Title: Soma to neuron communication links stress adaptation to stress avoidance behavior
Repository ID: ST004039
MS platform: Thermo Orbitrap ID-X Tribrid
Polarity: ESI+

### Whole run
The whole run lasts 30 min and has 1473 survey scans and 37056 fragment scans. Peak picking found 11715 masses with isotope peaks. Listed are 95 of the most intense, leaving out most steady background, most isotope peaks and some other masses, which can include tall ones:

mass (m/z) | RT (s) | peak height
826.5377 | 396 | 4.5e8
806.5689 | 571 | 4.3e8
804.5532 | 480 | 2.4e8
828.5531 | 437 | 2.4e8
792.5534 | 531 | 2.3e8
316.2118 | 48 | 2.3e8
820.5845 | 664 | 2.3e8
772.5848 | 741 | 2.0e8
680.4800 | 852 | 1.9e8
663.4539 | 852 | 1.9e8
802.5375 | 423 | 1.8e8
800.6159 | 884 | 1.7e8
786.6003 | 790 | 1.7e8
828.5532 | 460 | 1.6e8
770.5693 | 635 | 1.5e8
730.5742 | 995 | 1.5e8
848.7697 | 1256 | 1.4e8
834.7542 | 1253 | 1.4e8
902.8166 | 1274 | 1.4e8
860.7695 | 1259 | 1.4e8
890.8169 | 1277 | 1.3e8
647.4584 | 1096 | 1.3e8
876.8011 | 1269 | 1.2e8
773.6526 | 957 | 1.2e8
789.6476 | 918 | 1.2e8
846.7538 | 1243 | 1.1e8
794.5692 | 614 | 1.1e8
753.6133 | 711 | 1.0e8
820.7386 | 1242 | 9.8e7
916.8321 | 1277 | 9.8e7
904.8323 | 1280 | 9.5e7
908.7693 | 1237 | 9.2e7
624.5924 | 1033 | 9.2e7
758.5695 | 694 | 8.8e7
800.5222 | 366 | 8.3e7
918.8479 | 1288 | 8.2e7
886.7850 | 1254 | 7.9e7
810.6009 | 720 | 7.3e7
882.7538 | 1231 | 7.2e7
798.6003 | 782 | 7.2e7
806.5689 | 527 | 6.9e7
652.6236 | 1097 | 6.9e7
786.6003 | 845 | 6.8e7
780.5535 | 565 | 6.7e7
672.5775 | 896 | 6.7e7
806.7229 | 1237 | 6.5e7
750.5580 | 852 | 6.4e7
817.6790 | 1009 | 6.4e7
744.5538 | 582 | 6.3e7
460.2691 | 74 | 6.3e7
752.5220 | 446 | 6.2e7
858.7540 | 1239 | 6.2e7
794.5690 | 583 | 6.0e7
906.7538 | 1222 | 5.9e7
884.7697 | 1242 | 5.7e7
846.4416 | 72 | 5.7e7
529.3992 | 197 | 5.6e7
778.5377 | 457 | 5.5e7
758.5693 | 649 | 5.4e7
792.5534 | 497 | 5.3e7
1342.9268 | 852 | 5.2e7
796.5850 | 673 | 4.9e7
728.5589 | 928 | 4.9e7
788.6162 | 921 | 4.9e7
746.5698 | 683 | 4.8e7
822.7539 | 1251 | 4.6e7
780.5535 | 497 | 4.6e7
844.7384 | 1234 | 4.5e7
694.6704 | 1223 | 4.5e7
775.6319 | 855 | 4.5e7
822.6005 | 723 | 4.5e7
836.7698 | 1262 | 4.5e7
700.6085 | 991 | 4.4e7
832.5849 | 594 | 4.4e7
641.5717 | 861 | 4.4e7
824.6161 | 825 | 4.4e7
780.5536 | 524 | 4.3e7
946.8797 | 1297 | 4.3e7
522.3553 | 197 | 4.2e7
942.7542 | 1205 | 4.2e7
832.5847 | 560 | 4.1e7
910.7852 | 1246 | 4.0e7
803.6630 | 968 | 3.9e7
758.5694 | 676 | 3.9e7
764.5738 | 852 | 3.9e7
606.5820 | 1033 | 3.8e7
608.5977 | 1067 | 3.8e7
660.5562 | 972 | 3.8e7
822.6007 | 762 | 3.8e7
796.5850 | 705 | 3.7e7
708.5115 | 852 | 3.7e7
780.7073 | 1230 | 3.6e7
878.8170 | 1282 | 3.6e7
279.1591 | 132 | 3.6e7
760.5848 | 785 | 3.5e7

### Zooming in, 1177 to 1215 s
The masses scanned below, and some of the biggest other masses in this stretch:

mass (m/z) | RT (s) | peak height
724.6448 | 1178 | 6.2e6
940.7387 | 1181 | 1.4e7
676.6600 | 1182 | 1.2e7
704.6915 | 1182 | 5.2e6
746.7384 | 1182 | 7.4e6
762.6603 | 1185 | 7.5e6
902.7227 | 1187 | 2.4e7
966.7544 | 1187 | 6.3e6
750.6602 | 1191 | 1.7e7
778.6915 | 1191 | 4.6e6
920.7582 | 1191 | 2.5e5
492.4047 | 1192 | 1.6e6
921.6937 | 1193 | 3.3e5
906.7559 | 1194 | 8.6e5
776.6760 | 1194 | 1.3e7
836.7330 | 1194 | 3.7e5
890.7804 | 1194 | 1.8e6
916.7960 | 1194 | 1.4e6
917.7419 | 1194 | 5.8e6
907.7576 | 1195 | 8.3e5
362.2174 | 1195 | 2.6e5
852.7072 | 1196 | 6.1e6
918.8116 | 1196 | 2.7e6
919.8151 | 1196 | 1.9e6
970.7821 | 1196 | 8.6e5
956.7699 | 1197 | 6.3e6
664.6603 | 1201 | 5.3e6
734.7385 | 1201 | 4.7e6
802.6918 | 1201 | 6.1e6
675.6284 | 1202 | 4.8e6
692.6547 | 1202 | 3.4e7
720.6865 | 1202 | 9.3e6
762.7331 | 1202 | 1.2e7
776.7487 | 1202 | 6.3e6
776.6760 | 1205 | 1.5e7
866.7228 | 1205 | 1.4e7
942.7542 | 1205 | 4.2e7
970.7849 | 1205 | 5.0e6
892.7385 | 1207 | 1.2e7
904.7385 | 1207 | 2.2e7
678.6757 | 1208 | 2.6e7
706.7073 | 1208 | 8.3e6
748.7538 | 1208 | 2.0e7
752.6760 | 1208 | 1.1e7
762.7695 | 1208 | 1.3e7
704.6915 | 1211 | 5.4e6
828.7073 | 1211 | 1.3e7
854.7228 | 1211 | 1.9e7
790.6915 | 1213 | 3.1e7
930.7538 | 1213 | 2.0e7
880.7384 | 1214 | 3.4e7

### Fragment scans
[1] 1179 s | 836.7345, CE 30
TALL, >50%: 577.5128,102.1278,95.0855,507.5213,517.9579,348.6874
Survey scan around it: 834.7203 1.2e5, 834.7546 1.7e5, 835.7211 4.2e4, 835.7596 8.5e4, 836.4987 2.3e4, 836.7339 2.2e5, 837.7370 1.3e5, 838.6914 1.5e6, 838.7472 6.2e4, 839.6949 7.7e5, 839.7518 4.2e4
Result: Best ion formula, uncertain: C51H98NO7+. A better scan would help confirm this.

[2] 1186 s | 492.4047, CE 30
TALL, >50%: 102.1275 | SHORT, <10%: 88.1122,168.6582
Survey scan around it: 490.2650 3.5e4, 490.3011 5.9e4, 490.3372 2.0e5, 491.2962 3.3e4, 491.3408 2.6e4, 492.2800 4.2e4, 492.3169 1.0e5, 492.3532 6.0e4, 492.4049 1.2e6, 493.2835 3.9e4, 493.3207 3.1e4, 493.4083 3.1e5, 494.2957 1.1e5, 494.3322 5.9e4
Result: Best ion formula, uncertain: C30H54NO4+. (p = 0.68).
Peak formulas, by exact mass: 102.1275: C6H16N+; 88.1122: C5H14N+

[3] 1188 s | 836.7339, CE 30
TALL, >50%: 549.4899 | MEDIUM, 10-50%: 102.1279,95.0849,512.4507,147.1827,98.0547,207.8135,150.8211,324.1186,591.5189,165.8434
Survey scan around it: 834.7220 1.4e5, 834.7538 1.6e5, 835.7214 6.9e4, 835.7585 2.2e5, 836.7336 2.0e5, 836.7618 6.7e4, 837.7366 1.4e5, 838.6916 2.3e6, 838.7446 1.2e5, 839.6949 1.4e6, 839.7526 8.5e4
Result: Best ion formula, uncertain: C51H98NO7+. A better scan would help confirm this.

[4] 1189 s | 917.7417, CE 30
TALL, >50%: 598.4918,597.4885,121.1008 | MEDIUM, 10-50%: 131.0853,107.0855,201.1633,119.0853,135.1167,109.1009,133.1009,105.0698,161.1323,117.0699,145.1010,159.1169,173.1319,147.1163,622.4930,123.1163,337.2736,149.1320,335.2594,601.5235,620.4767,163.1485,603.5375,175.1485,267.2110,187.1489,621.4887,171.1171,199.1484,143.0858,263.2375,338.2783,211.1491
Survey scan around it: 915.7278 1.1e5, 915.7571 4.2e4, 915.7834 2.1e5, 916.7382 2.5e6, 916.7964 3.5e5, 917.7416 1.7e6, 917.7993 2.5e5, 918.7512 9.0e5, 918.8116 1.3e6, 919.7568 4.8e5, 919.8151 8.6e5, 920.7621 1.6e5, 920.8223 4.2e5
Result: Ion formula C59H98NO6+; adduct and structure open. (p = 0.97) Likely class: Glycerolipids. What was isolated is the M+1 isotope of that ion.

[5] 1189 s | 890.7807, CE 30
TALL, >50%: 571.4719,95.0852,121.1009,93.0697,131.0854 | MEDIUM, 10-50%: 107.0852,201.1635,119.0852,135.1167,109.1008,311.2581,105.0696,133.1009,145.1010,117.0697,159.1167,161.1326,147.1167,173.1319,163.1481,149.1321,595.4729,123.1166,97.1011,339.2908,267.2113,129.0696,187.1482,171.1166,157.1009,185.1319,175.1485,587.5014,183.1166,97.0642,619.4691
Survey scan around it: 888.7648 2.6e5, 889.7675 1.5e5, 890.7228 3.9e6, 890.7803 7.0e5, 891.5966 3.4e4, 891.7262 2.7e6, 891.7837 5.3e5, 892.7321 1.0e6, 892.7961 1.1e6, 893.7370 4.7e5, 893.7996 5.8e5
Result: Best ion formula, uncertain: C55H104NO7+. (p = 0.54) The spectrum may be mixed.
Peak formulas, by exact mass: 587.5014: C38H67O4+; 339.2908: C24H37N+•; 311.2581: C19H35O3+; 201.1635: C15H21+; 187.1482: C14H19+; 185.1319: C14H17+; 183.1166: C14H15+; 175.1485: C13H19+; 173.1319: C13H17+; 171.1166: C13H15+; 163.1481: C12H19+; 161.1326: C12H17+; 159.1167: C12H15+; 157.1009: C12H13+; 149.1321: C11H17+; 147.1167: C11H15+; 145.1010: C11H13+; 135.1167: C10H15+; 133.1009: C10H13+; 131.0854: C10H11+; 129.0696: C10H9+; 123.1166: C9H15+; 121.1009: C9H13+; 119.0852: C9H11+; 117.0697: C9H9+; 109.1008: C8H13+; 107.0852: C8H11+; 105.0696: C8H9+; 97.1011: C7H13+; 97.0642: C6H9O+; 95.0852: C7H11+; 93.0697: C7H9+

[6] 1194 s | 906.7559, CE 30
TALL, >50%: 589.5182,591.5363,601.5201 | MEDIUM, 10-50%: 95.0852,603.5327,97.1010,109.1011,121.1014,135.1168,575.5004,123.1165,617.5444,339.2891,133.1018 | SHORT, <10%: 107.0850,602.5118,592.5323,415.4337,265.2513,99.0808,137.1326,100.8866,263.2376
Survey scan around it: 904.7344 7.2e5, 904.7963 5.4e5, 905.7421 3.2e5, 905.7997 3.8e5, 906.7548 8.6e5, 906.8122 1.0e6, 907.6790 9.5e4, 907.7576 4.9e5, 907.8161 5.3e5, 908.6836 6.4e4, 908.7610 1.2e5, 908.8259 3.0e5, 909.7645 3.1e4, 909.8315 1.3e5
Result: Ion formula C58H100NO6+; adduct and structure open. (p = 0.93). Likely class: Glycerolipids.
Peak formulas, by exact mass: 603.5327: C39H71O4+; 602.5118: C38H68NO4+; 601.5201: C42H67NO+•; 591.5363: C41H69NO+•; 589.5182: C38H69O4+; 339.2891: C21H39O3+; 265.2513: C18H33O+; 137.1326: C10H17+; 135.1168: C10H15+; 133.1018: C10H13+; 123.1165: C9H15+; 121.1014: C9H13+; 109.1011: C8H13+; 107.0850: C8H11+; 99.0808: C6H11O+; 97.1010: C7H13+; 95.0852: C7H11+

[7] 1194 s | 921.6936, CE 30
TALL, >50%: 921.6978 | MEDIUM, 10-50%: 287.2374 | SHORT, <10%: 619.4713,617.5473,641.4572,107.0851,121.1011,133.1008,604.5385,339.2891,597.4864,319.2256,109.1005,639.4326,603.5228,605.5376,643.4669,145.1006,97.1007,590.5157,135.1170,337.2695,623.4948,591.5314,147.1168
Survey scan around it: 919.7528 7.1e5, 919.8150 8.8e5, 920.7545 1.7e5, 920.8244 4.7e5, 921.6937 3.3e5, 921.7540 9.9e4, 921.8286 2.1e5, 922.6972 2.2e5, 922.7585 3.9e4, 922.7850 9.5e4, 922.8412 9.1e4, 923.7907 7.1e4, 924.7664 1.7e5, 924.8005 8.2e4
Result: Best ion formula, uncertain: C59H94NaO6+.
Peak formulas, by exact mass: 921.6978: C59H94NaO6+ (precursor); 643.4669: C41H64NaO4+; 641.4572: C43H61O4+; 619.4713: C41H63O4+; 617.5473: C38H74NaO4+; 597.4864: C39H65O4+; 591.5314: C36H72NaO4+; 339.2891: C21H39O3+; 319.2256: C20H31O3+; 287.2374: C20H31O+; 147.1168: C11H15+; 145.1006: C11H13+; 135.1170: C10H15+; 133.1008: C10H13+; 121.1011: C9H13+; 109.1005: C8H13+; 107.0851: C8H11+; 97.1007: C7H13+

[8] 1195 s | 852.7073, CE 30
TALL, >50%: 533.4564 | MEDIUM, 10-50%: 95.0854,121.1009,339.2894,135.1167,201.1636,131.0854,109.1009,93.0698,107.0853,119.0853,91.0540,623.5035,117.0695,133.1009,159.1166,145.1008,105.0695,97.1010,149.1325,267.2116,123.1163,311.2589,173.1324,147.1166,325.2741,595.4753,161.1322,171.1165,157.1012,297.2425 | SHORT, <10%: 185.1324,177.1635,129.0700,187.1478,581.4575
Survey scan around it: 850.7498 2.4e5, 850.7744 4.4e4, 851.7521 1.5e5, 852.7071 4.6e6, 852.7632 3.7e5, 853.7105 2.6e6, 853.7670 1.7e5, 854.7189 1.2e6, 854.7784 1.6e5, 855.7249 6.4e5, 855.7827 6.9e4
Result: Ion C54H94NO6+, likely [M+NH4]+ of C54H90O6; structure open. (p = 0.99). Likely class: Glycerolipids.
Peak formulas, by exact mass: 623.5035: C41H67O4+; 533.4564: C34H61O4+; 339.2894: C21H39O3+; 325.2741: C20H37O3+; 297.2425: C18H33O3+; 201.1636: C15H21+; 187.1478: C14H19+; 185.1324: C14H17+; 177.1635: C13H21+; 173.1324: C13H17+; 171.1165: C13H15+; 161.1322: C12H17+; 159.1166: C12H15+; 157.1012: C12H13+; 149.1325: C11H17+; 147.1166: C11H15+; 145.1008: C11H13+; 135.1167: C10H15+; 133.1009: C10H13+; 131.0854: C10H11+; 129.0700: C10H9+; 123.1163: C9H15+; 121.1009: C9H13+; 119.0853: C9H11+; 117.0695: C9H9+; 109.1009: C8H13+; 107.0853: C8H11+; 105.0695: C8H9+; 97.1010: C7H13+; 95.0854: C7H11+; 93.0698: C7H9+; 91.0540: C7H7+

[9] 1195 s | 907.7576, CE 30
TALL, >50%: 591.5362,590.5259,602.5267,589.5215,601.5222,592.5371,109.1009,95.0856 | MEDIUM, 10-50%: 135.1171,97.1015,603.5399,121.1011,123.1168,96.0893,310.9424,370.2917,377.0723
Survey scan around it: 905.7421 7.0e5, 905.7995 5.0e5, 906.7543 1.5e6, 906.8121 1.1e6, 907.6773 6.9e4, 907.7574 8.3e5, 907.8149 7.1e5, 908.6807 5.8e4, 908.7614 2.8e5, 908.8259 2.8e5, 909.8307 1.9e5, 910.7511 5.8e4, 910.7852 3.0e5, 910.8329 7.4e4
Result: Ion formula C58H100NO6+; adduct and structure open. (p = 0.91) Likely class: Glycerolipids. What was isolated is the M+1 isotope of that ion.

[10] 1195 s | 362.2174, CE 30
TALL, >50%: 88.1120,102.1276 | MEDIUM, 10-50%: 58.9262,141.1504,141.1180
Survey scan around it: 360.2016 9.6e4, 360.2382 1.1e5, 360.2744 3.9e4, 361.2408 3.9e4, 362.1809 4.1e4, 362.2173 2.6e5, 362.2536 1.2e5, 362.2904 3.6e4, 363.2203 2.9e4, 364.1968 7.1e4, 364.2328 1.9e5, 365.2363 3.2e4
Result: Best ion formula, uncertain: C17H32NO7+. A better scan would help confirm this. (p = 0.71).
Peak formulas, by exact mass: 102.1276: C6H16N+; 88.1120: C5H14N+

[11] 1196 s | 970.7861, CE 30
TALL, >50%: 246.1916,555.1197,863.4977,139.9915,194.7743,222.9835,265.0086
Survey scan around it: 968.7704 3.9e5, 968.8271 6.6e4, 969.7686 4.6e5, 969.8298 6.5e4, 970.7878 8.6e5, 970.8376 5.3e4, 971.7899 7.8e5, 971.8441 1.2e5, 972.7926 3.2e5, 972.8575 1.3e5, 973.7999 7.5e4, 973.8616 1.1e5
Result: Best ion formula, uncertain: C63H104NO6+. A better scan would help confirm this. Some main peaks are unassigned, so the spectrum may be mixed.

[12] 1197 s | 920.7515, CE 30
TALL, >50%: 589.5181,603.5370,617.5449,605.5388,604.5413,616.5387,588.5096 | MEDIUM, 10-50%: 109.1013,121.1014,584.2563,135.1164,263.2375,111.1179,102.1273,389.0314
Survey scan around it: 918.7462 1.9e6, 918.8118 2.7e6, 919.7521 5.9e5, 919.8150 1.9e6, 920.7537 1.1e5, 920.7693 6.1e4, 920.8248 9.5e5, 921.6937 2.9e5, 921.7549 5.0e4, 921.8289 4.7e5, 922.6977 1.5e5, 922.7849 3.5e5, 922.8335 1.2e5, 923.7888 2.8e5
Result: Best ion formula, uncertain: C59H100NO6+. What was isolated is the M+2 isotope of that ion. (p = 0.56) The spectrum may be mixed.

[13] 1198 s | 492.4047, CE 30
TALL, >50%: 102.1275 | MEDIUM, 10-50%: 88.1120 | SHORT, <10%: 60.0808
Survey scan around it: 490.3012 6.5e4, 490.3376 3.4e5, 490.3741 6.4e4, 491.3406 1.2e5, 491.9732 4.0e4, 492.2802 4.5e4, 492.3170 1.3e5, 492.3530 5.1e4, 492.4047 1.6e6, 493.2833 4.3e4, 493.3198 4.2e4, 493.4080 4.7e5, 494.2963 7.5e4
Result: Best ion formula, uncertain: C30H54NO4+. (p = 0.65).
Peak formulas, by exact mass: 102.1275: C6H16N+; 88.1120: C5H14N+

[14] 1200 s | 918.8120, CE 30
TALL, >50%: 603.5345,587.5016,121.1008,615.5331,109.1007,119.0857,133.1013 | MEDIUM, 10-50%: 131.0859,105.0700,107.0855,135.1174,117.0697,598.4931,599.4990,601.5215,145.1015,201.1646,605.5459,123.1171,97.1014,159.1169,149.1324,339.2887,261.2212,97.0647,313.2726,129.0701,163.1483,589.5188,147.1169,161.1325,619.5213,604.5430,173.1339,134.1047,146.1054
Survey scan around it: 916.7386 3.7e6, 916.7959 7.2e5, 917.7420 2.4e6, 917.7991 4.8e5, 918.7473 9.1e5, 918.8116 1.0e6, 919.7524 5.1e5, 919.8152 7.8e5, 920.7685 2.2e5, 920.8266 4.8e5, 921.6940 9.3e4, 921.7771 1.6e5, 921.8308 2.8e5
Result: Ion C57H108NO7+, likely [M+NH4]+ of C57H104O7; structure open. (p = 0.90). Likely class: Glycerolipids.
Peak formulas, by exact mass: 615.5331: C40H71O4+; 604.5430: C39H72O4+•; 603.5345: C39H71O4+; 589.5188: C38H69O4+; 587.5016: C38H67O4+; 339.2887: C21H39O3+; 313.2726: C19H37O3+; 261.2212: C18H29O+; 163.1483: C12H19+; 161.1325: C12H17+; 159.1169: C12H15+; 149.1324: C11H17+; 147.1169: C11H15+; 145.1015: C11H13+; 135.1174: C10H15+; 133.1013: C10H13+; 131.0859: C10H11+; 129.0701: C10H9+; 123.1171: C9H15+; 121.1008: C9H13+; 119.0857: C9H11+; 117.0697: C9H9+; 109.1007: C8H13+; 107.0855: C8H11+; 105.0700: C8H9+; 97.1014: C7H13+; 97.0647: C6H9O+

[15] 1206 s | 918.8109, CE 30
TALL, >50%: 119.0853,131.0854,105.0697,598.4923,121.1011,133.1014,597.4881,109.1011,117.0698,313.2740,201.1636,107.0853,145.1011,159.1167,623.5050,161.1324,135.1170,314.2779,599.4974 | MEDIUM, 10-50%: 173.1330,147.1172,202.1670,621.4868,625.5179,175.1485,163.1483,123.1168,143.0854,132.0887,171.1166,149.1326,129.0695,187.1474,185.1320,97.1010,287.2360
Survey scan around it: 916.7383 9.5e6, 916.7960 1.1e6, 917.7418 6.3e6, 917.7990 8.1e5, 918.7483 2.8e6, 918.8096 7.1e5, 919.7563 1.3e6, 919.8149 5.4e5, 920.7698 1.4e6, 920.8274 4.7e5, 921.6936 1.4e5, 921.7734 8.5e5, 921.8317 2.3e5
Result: Ion C57H108NO7+, likely [M+NH4]+ of C57H104O7; structure open. (p = 0.86) Likely class: Glycerolipids. A better scan would help confirm this. The spectrum may be mixed.
Peak formulas, by exact mass: 313.2740: C19H37O3+; 287.2360: C20H31O+; 201.1636: C15H21+; 187.1474: C14H19+; 185.1320: C14H17+; 175.1485: C13H19+; 173.1330: C13H17+; 171.1166: C13H15+; 163.1483: C12H19+; 161.1324: C12H17+; 159.1167: C12H15+; 149.1326: C11H17+; 147.1172: C11H15+; 145.1011: C11H13+; 143.0854: C11H11+; 135.1170: C10H15+; 133.1014: C10H13+; 131.0854: C10H11+; 129.0695: C10H9+; 123.1168: C9H15+; 121.1011: C9H13+; 119.0853: C9H11+; 117.0698: C9H9+; 109.1011: C8H13+; 107.0853: C8H11+; 105.0697: C8H9+; 97.1010: C7H13+

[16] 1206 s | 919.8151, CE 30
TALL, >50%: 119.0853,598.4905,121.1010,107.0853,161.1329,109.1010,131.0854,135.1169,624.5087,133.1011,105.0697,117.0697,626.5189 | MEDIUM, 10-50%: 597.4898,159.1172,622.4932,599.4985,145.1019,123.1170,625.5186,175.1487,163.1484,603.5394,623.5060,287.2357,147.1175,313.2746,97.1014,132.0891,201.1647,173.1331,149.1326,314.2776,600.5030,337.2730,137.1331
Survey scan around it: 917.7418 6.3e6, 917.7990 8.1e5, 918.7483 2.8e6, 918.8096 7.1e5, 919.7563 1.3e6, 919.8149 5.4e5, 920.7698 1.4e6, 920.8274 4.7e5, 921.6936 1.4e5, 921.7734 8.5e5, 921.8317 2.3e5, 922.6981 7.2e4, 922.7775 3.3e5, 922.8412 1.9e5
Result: Best ion formula, uncertain: C57H108NO7+. The spectrum may be mixed.

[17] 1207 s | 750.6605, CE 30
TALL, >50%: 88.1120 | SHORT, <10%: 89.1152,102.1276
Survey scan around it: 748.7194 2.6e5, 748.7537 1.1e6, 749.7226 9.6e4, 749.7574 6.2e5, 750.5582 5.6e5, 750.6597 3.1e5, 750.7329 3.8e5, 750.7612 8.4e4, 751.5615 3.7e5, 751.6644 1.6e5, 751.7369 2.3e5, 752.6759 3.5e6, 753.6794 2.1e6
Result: Best ion formula, uncertain: C46H88NO6+. (p = 0.71) The spectrum may be mixed.

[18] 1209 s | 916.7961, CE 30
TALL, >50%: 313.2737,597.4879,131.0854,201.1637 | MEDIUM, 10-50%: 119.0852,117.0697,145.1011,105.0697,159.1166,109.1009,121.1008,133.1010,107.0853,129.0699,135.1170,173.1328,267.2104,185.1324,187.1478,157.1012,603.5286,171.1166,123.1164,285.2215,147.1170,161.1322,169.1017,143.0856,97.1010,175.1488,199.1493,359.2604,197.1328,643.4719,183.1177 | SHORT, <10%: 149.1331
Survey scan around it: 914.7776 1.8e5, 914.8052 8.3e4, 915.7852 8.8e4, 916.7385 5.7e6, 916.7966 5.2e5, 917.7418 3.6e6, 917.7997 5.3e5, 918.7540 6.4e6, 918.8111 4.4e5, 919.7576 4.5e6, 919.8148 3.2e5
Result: Best ion formula, uncertain: C57H106NO7+. (p = 0.55) The spectrum may be mixed.
Peak formulas, by exact mass: 359.2604: C26H33N+•; 313.2737: C19H37O3+; 285.2215: C20H29O+; 267.2104: C20H27+; 201.1637: C15H21+; 197.1328: C15H17+; 187.1478: C14H19+; 185.1324: C14H17+; 175.1488: C13H19+; 173.1328: C13H17+; 171.1166: C13H15+; 169.1017: C13H13+; 161.1322: C12H17+; 159.1166: C12H15+; 157.1012: C12H13+; 149.1331: C11H17+; 147.1170: C11H15+; 145.1011: C11H13+; 143.0856: C11H11+; 135.1170: C10H15+; 133.1010: C10H13+; 131.0854: C10H11+; 129.0699: C10H9+; 123.1164: C9H15+; 121.1008: C9H13+; 119.0852: C9H11+; 117.0697: C9H9+; 109.1009: C8H13+; 107.0853: C8H11+; 105.0697: C8H9+; 97.1010: C7H13+

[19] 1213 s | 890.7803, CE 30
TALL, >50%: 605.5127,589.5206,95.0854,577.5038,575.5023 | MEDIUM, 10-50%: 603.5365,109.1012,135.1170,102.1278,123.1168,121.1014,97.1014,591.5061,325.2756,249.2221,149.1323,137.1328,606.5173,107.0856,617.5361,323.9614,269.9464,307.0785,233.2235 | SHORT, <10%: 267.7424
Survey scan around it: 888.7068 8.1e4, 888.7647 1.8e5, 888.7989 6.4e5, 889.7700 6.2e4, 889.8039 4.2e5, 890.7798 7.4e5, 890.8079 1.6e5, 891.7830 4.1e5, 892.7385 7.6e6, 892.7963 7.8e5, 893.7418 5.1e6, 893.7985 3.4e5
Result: Ion formula C55H104NO7+; adduct and structure open. (p = 0.94). Likely class: Glycerolipids.
Peak formulas, by exact mass: 617.5361: C39H71NO4+•; 605.5127: C38H69O5+; 577.5038: C33H69O7+; 575.5023: C37H67O4+; 325.2756: C23H35N+•; 149.1323: C11H17+; 137.1328: C10H17+; 135.1170: C10H15+; 123.1168: C9H15+; 121.1014: C9H13+; 109.1012: C8H13+; 107.0856: C8H11+; 97.1014: C7H13+; 95.0854: C7H11+

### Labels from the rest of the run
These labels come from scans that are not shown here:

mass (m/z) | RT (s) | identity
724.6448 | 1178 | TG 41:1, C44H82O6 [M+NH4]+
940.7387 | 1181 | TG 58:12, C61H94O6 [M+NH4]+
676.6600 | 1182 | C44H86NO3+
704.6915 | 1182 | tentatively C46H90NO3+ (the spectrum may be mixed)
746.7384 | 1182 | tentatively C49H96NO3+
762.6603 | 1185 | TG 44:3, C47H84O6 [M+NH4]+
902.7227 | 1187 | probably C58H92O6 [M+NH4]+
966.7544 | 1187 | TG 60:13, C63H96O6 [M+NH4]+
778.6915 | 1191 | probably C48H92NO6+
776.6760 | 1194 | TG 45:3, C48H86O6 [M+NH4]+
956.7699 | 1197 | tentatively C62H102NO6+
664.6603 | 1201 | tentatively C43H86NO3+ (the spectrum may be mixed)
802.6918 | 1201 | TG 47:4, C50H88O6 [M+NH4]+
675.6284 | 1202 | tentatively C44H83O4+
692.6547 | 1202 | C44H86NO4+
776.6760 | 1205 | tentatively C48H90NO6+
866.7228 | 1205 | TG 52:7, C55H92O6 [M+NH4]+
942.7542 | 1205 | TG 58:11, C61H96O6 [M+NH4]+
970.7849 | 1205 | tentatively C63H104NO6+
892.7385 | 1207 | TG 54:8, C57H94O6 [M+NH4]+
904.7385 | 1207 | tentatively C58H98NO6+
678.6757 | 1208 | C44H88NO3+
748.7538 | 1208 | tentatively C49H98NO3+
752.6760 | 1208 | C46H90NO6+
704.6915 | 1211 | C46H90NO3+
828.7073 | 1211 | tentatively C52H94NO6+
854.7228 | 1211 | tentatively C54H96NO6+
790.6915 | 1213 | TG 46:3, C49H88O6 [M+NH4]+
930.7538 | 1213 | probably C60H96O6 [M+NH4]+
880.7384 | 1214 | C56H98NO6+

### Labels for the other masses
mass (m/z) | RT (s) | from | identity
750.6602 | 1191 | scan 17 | tentatively C46H88NO6+ (the spectrum may be mixed)
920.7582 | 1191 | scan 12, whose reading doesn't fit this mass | unlabelled
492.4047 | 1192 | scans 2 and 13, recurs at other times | tentatively C30H54NO4+ (perhaps background, or a peak's tail)
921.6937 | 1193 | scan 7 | tentatively C59H94NaO6+
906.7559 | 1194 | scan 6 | C58H100NO6+
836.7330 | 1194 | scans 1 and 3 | tentatively C51H98NO7+
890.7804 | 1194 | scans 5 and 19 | tentatively C55H104NO7+ (the spectrum may be mixed)
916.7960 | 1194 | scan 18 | tentatively C57H106NO7+ (the spectrum may be mixed)
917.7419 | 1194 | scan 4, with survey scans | probably an isotope peak of 916.7385
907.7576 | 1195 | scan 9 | perhaps an isotope peak of C58H100NO6+
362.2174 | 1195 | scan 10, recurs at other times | tentatively C17H32NO7+ (perhaps background, or a peak's tail)
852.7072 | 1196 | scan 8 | probably C54H90O6 [M+NH4]+
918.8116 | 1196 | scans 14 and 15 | probably C57H104O7 [M+NH4]+
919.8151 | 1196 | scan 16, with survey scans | probably an isotope peak of 918.8116
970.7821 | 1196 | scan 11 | tentatively C63H104NO6+ (the spectrum may be mixed)
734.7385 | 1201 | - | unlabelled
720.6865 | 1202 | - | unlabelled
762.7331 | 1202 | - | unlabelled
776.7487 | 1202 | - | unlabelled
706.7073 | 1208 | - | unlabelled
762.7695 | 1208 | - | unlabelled